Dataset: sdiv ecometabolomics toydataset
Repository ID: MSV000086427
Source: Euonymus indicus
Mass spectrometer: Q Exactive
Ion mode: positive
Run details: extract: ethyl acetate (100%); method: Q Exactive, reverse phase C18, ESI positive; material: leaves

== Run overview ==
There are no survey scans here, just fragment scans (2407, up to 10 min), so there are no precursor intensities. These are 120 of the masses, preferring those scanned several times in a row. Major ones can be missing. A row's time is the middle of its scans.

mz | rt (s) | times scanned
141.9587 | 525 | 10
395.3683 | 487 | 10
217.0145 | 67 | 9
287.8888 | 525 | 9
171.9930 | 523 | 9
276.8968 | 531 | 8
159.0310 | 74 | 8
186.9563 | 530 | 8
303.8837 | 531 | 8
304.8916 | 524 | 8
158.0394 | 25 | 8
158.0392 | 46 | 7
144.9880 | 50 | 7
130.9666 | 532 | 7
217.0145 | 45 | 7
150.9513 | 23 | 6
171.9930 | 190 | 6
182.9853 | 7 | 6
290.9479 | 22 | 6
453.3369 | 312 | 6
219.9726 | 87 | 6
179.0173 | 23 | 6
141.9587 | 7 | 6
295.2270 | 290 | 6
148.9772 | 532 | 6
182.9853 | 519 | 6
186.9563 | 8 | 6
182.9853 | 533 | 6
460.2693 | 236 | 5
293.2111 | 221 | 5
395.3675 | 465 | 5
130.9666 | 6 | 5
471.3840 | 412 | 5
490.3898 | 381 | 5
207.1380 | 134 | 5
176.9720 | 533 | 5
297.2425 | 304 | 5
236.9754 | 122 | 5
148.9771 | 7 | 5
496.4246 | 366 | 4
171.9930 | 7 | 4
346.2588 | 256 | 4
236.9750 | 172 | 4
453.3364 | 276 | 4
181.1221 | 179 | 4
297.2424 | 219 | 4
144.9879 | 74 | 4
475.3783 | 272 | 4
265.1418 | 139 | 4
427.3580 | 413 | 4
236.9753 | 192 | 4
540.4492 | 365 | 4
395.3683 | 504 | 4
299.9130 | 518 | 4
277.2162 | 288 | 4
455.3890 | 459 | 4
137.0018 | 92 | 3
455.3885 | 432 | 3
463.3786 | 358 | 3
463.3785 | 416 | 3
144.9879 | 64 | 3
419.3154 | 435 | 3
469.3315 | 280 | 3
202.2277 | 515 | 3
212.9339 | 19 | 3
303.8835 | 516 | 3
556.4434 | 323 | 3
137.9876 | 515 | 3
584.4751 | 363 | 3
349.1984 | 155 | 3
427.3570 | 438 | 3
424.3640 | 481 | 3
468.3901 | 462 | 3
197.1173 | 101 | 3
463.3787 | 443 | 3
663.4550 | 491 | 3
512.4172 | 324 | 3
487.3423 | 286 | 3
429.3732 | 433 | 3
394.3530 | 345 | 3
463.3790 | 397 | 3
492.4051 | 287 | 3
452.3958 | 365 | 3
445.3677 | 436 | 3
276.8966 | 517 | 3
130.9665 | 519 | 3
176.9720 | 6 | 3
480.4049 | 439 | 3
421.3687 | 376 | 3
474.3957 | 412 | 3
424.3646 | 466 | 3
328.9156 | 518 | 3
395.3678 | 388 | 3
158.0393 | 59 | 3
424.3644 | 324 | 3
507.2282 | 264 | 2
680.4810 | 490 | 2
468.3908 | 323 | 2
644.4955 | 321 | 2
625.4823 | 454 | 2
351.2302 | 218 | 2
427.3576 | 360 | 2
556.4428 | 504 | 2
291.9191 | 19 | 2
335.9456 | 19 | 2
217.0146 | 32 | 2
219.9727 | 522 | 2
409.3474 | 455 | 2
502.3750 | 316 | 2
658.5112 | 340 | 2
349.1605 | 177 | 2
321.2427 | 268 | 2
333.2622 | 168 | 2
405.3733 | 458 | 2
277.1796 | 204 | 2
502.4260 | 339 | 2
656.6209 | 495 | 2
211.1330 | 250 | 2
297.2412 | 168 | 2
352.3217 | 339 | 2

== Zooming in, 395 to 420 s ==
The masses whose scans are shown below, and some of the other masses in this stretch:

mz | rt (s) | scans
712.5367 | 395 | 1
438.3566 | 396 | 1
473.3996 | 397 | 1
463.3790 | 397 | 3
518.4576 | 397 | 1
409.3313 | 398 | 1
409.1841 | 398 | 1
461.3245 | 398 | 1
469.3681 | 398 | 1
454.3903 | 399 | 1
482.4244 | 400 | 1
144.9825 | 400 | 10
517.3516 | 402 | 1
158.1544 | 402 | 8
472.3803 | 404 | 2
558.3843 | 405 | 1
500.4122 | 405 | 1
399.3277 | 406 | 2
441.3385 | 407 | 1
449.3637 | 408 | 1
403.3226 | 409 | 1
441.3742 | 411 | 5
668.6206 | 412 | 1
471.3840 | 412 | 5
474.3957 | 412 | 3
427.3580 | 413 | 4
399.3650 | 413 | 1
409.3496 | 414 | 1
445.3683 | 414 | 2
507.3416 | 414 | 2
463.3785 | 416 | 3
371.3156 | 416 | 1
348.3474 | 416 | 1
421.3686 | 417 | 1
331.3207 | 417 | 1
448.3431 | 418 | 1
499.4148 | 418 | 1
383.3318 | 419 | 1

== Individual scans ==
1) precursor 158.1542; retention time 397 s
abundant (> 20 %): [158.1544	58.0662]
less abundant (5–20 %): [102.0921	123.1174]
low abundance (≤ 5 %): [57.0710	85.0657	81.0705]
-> [M+H]+ of C9H19NO, probably 2,2,6,6-Tetramethyl-4-piperidinol, CC1(C)CC(O)CC(C)(C)N1.
Assigned peaks:
  57.0710 C4H9+
  58.0662 C3H8N+
  81.0705 C6H9+
  85.0657 C5H9O+ (C4H11N lost)
  102.0921 C5H12NO+ (C4H8 lost)
  123.1174 C9H15+ (H2O + NH3 lost)
  158.1544 precursor
Candidates for C9H19NO [M+H]+, with the chance of each:
  2,2,6,6-Tetramethyl-4-piperidinol, CC1(C)CC(O)CC(C)(C)N1 (77%)
  none of these (23%)

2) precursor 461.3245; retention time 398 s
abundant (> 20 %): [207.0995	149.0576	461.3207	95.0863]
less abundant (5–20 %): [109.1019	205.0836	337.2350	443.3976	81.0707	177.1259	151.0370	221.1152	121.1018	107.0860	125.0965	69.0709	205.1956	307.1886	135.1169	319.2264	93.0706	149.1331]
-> Small ions: 149.1331 C11H17+, 135.1169 C10H15+, 125.0965 C8H13O+, 121.1018 C9H13+, 109.1019 C8H13+, 107.0860 C8H11+, 95.0863 C7H11+, 93.0706 C7H9+, 81.0707 C6H9+.

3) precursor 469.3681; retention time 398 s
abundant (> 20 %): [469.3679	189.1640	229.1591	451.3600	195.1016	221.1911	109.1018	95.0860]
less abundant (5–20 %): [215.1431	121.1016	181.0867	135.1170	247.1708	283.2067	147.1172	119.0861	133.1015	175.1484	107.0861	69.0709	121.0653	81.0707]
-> C31H49O3+; most likely C31H48O3 as [M+H]+. No structure assigned.
Assigned peaks:
  69.0709 C5H9+
  81.0707 C6H9+
  95.0860 C7H11+
  107.0861 C8H11+
  109.1018 C8H13+
  119.0861 C9H11+
  121.0653 C8H9O+
  121.1016 C9H13+
  133.1015 C10H13+
  135.1170 C10H15+
  147.1172 C11H15+
  175.1484 C13H19+
  181.0867 C10H13O3+
  189.1640 C14H21+
  195.1016 C11H15O3+
  215.1431 C15H19O+
  221.1911 C15H25O+
  229.1591 C16H21O+
  247.1708 C16H23O2+
  283.2067 C20H27O+
  451.3600 C31H47O2+ (H2O lost)
  469.3679 precursor

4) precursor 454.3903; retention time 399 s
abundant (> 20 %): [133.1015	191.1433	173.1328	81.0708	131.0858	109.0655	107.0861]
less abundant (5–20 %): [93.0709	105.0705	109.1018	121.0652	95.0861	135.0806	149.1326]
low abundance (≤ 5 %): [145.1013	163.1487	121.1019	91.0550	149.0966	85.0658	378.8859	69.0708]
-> Tentative formulas, best first: C27H52NO4+, score 0.66. If C27H52NO4+: assigned ions: 191.1433 C13H19O+, 173.1328 C13H17+, 163.1487 C12H19+, 149.1326 C11H17+, 149.0966 C10H13O+, 145.1013 C11H13+, 135.0806 C9H11O+, 133.1015 C10H13+, 131.0858 C10H11+, 121.1019 C9H13+, 121.0652 C8H9O+, 109.1018 C8H13+, 109.0655 C7H9O+, 107.0861 C8H11+, 105.0705 C8H9+, 95.0861 C7H11+, 93.0709 C7H9+, 91.0550 C7H7+, 85.0658 C5H9O+, 81.0708 C6H9+.

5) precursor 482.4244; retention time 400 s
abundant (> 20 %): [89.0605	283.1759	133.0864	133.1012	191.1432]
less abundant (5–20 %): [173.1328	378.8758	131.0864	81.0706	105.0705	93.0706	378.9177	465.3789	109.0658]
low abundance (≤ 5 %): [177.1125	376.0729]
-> Small ions: 173.1328 C13H17+, 133.1012 C10H13+, 133.0864 C6H13O3+, 131.0864 C10H11+, 109.0658 C7H9O+, 105.0705 C8H9+, 93.0706 C7H9+, 89.0605 C4H9O2+, 81.0706 C6H9+.

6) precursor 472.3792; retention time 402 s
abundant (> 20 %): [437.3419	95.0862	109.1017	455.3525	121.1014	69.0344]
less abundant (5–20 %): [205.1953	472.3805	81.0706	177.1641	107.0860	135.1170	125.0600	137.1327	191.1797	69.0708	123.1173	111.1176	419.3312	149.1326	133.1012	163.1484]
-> Ion formula C30H50NO3+; adduct and structure open.
Assigned peaks:
  69.0344 C4H5O+
  69.0708 C5H9+
  81.0706 C6H9+
  95.0862 C7H11+
  107.0860 C8H11+
  109.1017 C8H13+
  111.1176 C8H15+
  121.1014 C9H13+
  123.1173 C9H15+
  125.0600 C7H9O2+
  133.1012 C10H13+
  135.1170 C10H15+
  137.1327 C10H17+
  149.1326 C11H17+
  163.1484 C12H19+
  177.1641 C13H21+
  191.1797 C14H23+
  205.1953 C15H25+
  419.3312 C30H43O+ (2 H2O + NH3 lost)
  437.3419 C30H45O2+ (H2O + NH3 lost)
  455.3525 C30H47O3+ (NH3 lost)
  472.3805 precursor

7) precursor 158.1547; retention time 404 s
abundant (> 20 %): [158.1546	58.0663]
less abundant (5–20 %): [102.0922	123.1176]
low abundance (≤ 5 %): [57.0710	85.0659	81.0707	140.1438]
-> [M+H]+ of C9H19NO, probably 2,2,6,6-Tetramethyl-4-piperidinol, CC1(C)CC(O)CC(C)(C)N1.
Assigned peaks:
  57.0710 C4H9+
  58.0663 C3H8N+
  85.0659 C5H9O+ (C4H11N lost)
  102.0922 C5H12NO+ (C4H8 lost)
  123.1176 C9H15+ (H2O + NH3 lost)
  158.1546 precursor
Candidates for C9H19NO [M+H]+, with the chance of each:
  2,2,6,6-Tetramethyl-4-piperidinol, CC1(C)CC(O)CC(C)(C)N1 (77%)
  none of these (23%)

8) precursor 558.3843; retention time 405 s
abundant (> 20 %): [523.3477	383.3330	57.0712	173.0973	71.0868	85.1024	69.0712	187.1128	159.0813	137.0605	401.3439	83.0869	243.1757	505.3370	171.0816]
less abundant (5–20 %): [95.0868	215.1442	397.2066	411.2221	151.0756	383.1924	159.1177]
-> Precursor loses H2O + NH3 to 523.3477. Small ions: 159.1177 C12H15+, 137.0605 C8H9O2+.

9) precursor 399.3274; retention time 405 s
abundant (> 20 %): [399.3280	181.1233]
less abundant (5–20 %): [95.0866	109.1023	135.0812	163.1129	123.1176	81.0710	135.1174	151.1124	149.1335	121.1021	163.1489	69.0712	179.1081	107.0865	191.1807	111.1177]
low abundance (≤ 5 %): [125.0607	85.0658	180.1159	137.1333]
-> Best ion formula, uncertain: C27H43O2+.
Assigned peaks:
  81.0710 C6H9+
  85.0658 C5H9O+
  95.0866 C7H11+
  107.0865 C8H11+
  109.1023 C8H13+
  111.1177 C8H15+
  121.1021 C9H13+
  123.1176 C9H15+
  125.0607 C7H9O2+
  135.0812 C9H11O+
  135.1174 C10H15+
  137.1333 C10H17+
  149.1335 C11H17+
  151.1124 C10H15O+
  163.1129 C11H15O+
  163.1489 C12H19+
  179.1081 C11H15O2+
  180.1159 C11H16O2+•
  181.1233 C11H17O2+
  191.1807 C14H23+
  399.3280 precursor

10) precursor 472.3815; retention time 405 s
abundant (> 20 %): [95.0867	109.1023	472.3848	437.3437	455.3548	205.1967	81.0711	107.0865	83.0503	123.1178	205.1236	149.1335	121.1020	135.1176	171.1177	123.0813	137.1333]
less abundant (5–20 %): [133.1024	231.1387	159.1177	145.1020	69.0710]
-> Small ions: 171.1177 C13H15+, 159.1177 C12H15+, 149.1335 C11H17+, 145.1020 C11H13+, 137.1333 C10H17+, 135.1176 C10H15+, 123.1178 C9H15+, 123.0813 C8H11O+, 121.1020 C9H13+, 107.0865 C8H11+.

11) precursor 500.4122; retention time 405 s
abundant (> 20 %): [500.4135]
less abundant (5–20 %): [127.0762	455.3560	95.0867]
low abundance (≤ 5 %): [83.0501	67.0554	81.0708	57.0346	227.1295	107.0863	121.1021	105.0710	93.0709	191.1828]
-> Precursor loses C2H7N to 455.3560. Small ions: 127.0762 C7H11O2+, 121.1021 C9H13+, 107.0863 C8H11+.

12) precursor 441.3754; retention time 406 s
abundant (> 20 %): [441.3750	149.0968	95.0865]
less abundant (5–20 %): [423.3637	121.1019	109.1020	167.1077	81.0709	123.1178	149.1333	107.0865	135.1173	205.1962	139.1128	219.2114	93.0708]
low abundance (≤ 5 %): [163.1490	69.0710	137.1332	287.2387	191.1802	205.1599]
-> Small ions: 167.1077 C10H15O2+, 163.1490 C12H19+, 149.1333 C11H17+, 149.0968 C10H13O+, 139.1128 C9H15O+, 137.1332 C10H17+, 135.1173 C10H15+, 123.1178 C9H15+, 121.1019 C9H13+, 109.1020 C8H13+, 107.0865 C8H11+, 93.0708 C7H9+.

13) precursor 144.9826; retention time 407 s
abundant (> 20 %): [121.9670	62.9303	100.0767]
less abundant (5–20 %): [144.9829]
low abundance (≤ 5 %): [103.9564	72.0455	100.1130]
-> Reads as inorganic or metal-containing ion. A better scan would help confirm this.

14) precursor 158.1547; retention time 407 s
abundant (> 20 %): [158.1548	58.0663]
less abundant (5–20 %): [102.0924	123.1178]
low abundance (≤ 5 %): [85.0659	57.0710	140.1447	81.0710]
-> Precursor loses H2O + NH3 to 123.1178, C4H8 to 102.0924.

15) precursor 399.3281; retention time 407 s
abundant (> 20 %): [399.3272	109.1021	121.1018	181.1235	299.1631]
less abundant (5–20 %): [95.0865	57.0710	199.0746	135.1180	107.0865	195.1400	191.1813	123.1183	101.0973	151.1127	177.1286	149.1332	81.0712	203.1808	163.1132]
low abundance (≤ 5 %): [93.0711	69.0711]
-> Small ions: 151.1127 C10H15O+, 149.1332 C11H17+, 121.1018 C9H13+, 109.1021 C8H13+, 107.0865 C8H11+.

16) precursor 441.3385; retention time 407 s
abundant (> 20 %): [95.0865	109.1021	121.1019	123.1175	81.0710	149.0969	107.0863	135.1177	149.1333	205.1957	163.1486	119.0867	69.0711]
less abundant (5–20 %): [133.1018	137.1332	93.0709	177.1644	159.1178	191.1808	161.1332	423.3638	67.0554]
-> Small ions: 163.1486 C12H19+, 161.1332 C12H17+, 159.1178 C12H15+, 149.1333 C11H17+, 149.0969 C10H13O+, 137.1332 C10H17+, 135.1177 C10H15+, 133.1018 C10H13+, 123.1175 C9H15+, 121.1019 C9H13+, 109.1021 C8H13+, 107.0863 C8H11+.

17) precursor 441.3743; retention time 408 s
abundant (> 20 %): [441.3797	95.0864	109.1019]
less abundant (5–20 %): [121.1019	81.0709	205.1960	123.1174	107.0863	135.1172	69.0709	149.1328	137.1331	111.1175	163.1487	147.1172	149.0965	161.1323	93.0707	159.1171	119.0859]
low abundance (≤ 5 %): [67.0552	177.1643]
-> [M+H-2H2O]+ of C30H52O4. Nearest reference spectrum Protopanaxatriol, CC(C)=CCCC(C)(O)C1CCC2(C)C1C(O)CC1C3(C)CCC(O)C(C)(C)C3C(O)CC12C; the fit is partial, so an isomer is as likely.
Assigned peaks:
  67.0552 C5H7+
  69.0709 C5H9+
  81.0709 C6H9+
  93.0707 C7H9+
  95.0864 C7H11+
  107.0863 C8H11+
  109.1019 C8H13+
  119.0859 C9H11+
  121.1019 C9H13+
  123.1174 C9H15+
  135.1172 C10H15+
  147.1172 C11H15+
  149.1328 C11H17+
  159.1171 C12H15+
  161.1323 C12H17+
  163.1487 C12H19+

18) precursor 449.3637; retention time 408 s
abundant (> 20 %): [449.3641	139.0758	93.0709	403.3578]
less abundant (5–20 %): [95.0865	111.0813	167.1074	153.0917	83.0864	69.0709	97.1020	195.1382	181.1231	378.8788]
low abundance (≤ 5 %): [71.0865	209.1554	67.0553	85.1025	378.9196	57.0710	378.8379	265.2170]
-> Best ion formula, uncertain: C28H49O4+. A better scan would help confirm this.
Assigned peaks:
  57.0710 C4H9+
  67.0553 C5H7+
  69.0709 C5H9+
  71.0865 C5H11+
  83.0864 C6H11+
  93.0709 C7H9+
  95.0865 C7H11+
  97.1020 C7H13+
  111.0813 C7H11O+
  139.0758 C8H11O2+
  153.0917 C9H13O2+
  167.1074 C10H15O2+
  181.1231 C11H17O2+
  195.1382 C12H19O2+
  265.2170 C17H29O2+
  403.3578 C27H47O2+ (CH2O2 lost)
  449.3641 precursor

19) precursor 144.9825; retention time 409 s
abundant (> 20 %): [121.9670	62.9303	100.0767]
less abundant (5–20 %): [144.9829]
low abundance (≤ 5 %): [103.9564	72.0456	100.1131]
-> Reads as inorganic or metal-containing ion. A better scan would help confirm this.

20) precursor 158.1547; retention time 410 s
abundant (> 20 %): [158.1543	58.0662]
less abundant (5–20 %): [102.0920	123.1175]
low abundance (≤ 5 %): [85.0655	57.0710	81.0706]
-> [M+H]+ of C9H19NO, probably 2,2,6,6-Tetramethyl-4-piperidinol, CC1(C)CC(O)CC(C)(C)N1.
Assigned peaks:
  57.0710 C4H9+
  58.0662 C3H8N+
  85.0655 C5H9O+ (C4H11N lost)
  102.0920 C5H12NO+ (C4H8 lost)
  123.1175 C9H15+ (H2O + NH3 lost)
  158.1543 precursor
Candidates for C9H19NO [M+H]+, with the chance of each:
  2,2,6,6-Tetramethyl-4-piperidinol, CC1(C)CC(O)CC(C)(C)N1 (77%)
  none of these (23%)

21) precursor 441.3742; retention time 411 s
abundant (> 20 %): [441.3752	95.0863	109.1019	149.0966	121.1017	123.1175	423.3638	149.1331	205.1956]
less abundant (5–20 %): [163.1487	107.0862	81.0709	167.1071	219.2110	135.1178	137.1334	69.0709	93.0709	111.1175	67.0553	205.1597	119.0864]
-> C30H49O2+; most likely C30H48O2 as [M+H]+. No structure assigned.
Assigned peaks:
  67.0553 C5H7+
  69.0709 C5H9+
  81.0709 C6H9+
  93.0709 C7H9+
  95.0863 C7H11+
  107.0862 C8H11+
  109.1019 C8H13+
  111.1175 C8H15+
  119.0864 C9H11+
  121.1017 C9H13+
  123.1175 C9H15+
  135.1178 C10H15+
  137.1334 C10H17+
  149.0966 C10H13O+
  149.1331 C11H17+
  163.1487 C12H19+
  167.1071 C10H15O2+
  205.1597 C14H21O+
  205.1956 C15H25+
  219.2110 C16H27+
  423.3638 C30H47O+ (H2O lost)
  441.3752 precursor
Candidates for C30H48O2 [M+H]+, with the chance of each:
  allobetulone, CC1(C)CCC23CCC4(C)C(CCC5C6(C)CCC(=O)C(C)(C)C6CCC54C)C2C1OC3 (8%)
  Canophyllal, CC1C(=O)CCC2C1(C)CCC1C2(C)CCC2(C)C3CC(C)(C)CCC3(C=O)CCC12C (6%)
  none of these (86%)

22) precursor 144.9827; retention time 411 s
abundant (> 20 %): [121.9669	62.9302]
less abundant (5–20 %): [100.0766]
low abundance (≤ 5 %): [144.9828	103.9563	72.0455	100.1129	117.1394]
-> Reads as inorganic or metal-containing ion. A better scan would help confirm this.

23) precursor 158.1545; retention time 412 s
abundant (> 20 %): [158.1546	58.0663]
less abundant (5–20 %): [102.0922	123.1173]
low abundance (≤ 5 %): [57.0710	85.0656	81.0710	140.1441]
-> [M+H]+ of C9H19NO, probably 2,2,6,6-Tetramethyl-4-piperidinol, CC1(C)CC(O)CC(C)(C)N1.
Assigned peaks:
  57.0710 C4H9+
  58.0663 C3H8N+
  85.0656 C5H9O+ (C4H11N lost)
  102.0922 C5H12NO+ (C4H8 lost)
  123.1173 C9H15+ (H2O + NH3 lost)
  158.1546 precursor
Candidates for C9H19NO [M+H]+, with the chance of each:
  2,2,6,6-Tetramethyl-4-piperidinol, CC1(C)CC(O)CC(C)(C)N1 (77%)
  none of these (23%)

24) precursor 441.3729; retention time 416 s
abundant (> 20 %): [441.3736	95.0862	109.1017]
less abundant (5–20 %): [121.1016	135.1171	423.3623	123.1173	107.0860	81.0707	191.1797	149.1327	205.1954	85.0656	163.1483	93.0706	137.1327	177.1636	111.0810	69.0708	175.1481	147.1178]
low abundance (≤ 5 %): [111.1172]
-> Ion formula C30H49O2+; adduct and structure open.
Assigned peaks:
  69.0708 C5H9+
  81.0707 C6H9+
  85.0656 C5H9O+
  93.0706 C7H9+
  95.0862 C7H11+
  107.0860 C8H11+
  109.1017 C8H13+
  111.0810 C7H11O+
  111.1172 C8H15+
  121.1016 C9H13+
  123.1173 C9H15+
  135.1171 C10H15+
  137.1327 C10H17+
  147.1178 C11H15+
  149.1327 C11H17+
  163.1483 C12H19+
  175.1481 C13H19+
  177.1636 C13H21+
  191.1797 C14H23+
  205.1954 C15H25+
  423.3623 C30H47O+ (H2O lost)
  441.3736 precursor
Candidates for C30H48O2 [M+H]+, with the chance of each:
  allobetulone, CC1(C)CCC23CCC4(C)C(CCC5C6(C)CCC(=O)C(C)(C)C6CCC54C)C2C1OC3 (8%)
  Betulinaldehyde, C=C(C)C1CCC2(C=O)CCC3(C)C(CCC4C5(C)CCC(O)C(C)(C)C5CCC43C)C12 (4%)
  CC1(C)CCC23CCC4(C)C(CCC5C6(C)C(=O)CCC(C)(C)C6CCC54C)C2C1OC3 (4%)
  C=C(C=O)C1CCC2(C)CCC3(C)C(CCC4C5(C)CCC(O)C(C)(C)C5CCC43C)C12 (3%)
  none of these (81%)

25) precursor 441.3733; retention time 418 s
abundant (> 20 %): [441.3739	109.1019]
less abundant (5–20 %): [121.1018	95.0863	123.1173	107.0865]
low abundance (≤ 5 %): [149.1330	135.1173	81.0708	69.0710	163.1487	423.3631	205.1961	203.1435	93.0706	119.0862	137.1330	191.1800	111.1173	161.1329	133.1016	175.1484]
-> C30H49O2+; most likely C30H48O2 as [M+H]+. No structure assigned.
Assigned peaks:
  69.0710 C5H9+
  81.0708 C6H9+
  93.0706 C7H9+
  95.0863 C7H11+
  107.0865 C8H11+
  109.1019 C8H13+
  111.1173 C8H15+
  119.0862 C9H11+
  121.1018 C9H13+
  123.1173 C9H15+
  133.1016 C10H13+
  135.1173 C10H15+
  137.1330 C10H17+
  149.1330 C11H17+
  161.1329 C12H17+
  163.1487 C12H19+
  175.1484 C13H19+
  191.1800 C14H23+
  203.1435 C14H19O+
  205.1961 C15H25+
  423.3631 C30H47O+ (H2O lost)
  441.3739 precursor
Candidates for C30H48O2 [M+H]+, with the chance of each:
  allobetulone, CC1(C)CCC23CCC4(C)C(CCC5C6(C)CCC(=O)C(C)(C)C6CCC54C)C2C1OC3 (8%)
  Canophyllal, CC1C(=O)CCC2C1(C)CCC1C2(C)CCC2(C)C3CC(C)(C)CCC3(C=O)CCC12C (6%)
  none of these (86%)

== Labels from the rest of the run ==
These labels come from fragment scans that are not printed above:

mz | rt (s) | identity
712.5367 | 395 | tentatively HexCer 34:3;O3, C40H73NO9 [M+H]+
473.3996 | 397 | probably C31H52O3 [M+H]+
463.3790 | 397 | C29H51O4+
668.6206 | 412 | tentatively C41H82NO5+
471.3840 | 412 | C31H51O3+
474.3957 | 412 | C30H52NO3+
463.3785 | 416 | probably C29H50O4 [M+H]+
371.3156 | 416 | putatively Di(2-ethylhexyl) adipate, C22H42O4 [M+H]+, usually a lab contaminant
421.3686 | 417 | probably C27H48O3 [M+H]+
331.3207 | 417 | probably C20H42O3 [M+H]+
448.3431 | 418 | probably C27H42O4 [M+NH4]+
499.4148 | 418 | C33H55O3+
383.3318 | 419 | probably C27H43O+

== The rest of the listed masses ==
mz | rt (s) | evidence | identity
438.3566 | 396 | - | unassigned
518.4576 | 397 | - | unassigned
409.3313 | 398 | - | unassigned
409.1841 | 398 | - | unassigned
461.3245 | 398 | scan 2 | unassigned
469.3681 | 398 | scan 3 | probably C31H48O3 [M+H]+
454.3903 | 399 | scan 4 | unassigned
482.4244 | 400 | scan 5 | unassigned
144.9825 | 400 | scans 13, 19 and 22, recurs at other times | probably an inorganic or metal-containing ion (perhaps background, or a peak's tail)
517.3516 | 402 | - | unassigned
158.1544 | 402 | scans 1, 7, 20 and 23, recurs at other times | likely 2,2,6,6-Tetramethyl-4-piperidinol, C9H19NO [M+H]+, usually a lab contaminant (perhaps background, or a peak's tail)
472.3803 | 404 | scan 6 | C30H50NO3+
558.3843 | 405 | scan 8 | unassigned
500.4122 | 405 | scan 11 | unassigned
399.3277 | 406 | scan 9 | tentatively C27H43O2+
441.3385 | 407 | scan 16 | unassigned
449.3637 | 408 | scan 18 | tentatively C28H49O4+
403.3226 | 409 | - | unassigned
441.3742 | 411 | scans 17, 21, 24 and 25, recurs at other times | tentatively Protopanaxatriol or an isomer, C30H52O4 [M+H-2H2O]+ (perhaps background, or a peak's tail)
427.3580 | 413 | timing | probably [M+H-2H2O]+ of the molecule that gives 463.3785 (C29H50O4)
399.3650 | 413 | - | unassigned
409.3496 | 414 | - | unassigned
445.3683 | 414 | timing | probably [M+H-H2O]+ of the molecule that gives 463.3785 (C29H50O4)
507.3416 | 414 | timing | probably [M+2Na-H]+ of the molecule that gives 463.3785 (C29H50O4)
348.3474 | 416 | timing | probably [M+NH4]+ of the molecule that gives 331.3207 (C20H42O3)

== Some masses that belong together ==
- At 416 s, 4 masses probably come from one molecule, C29H50O4: 463.3785 [M+H]+, 445.3683 [M+H-H2O]+, 427.3580 [M+H-2H2O]+ and 507.3416 [M+2Na-H]+.
- At 417 s, 2 masses probably come from one molecule, C20H42O3: 331.3207 [M+H]+ and 348.3474 [M+NH4]+.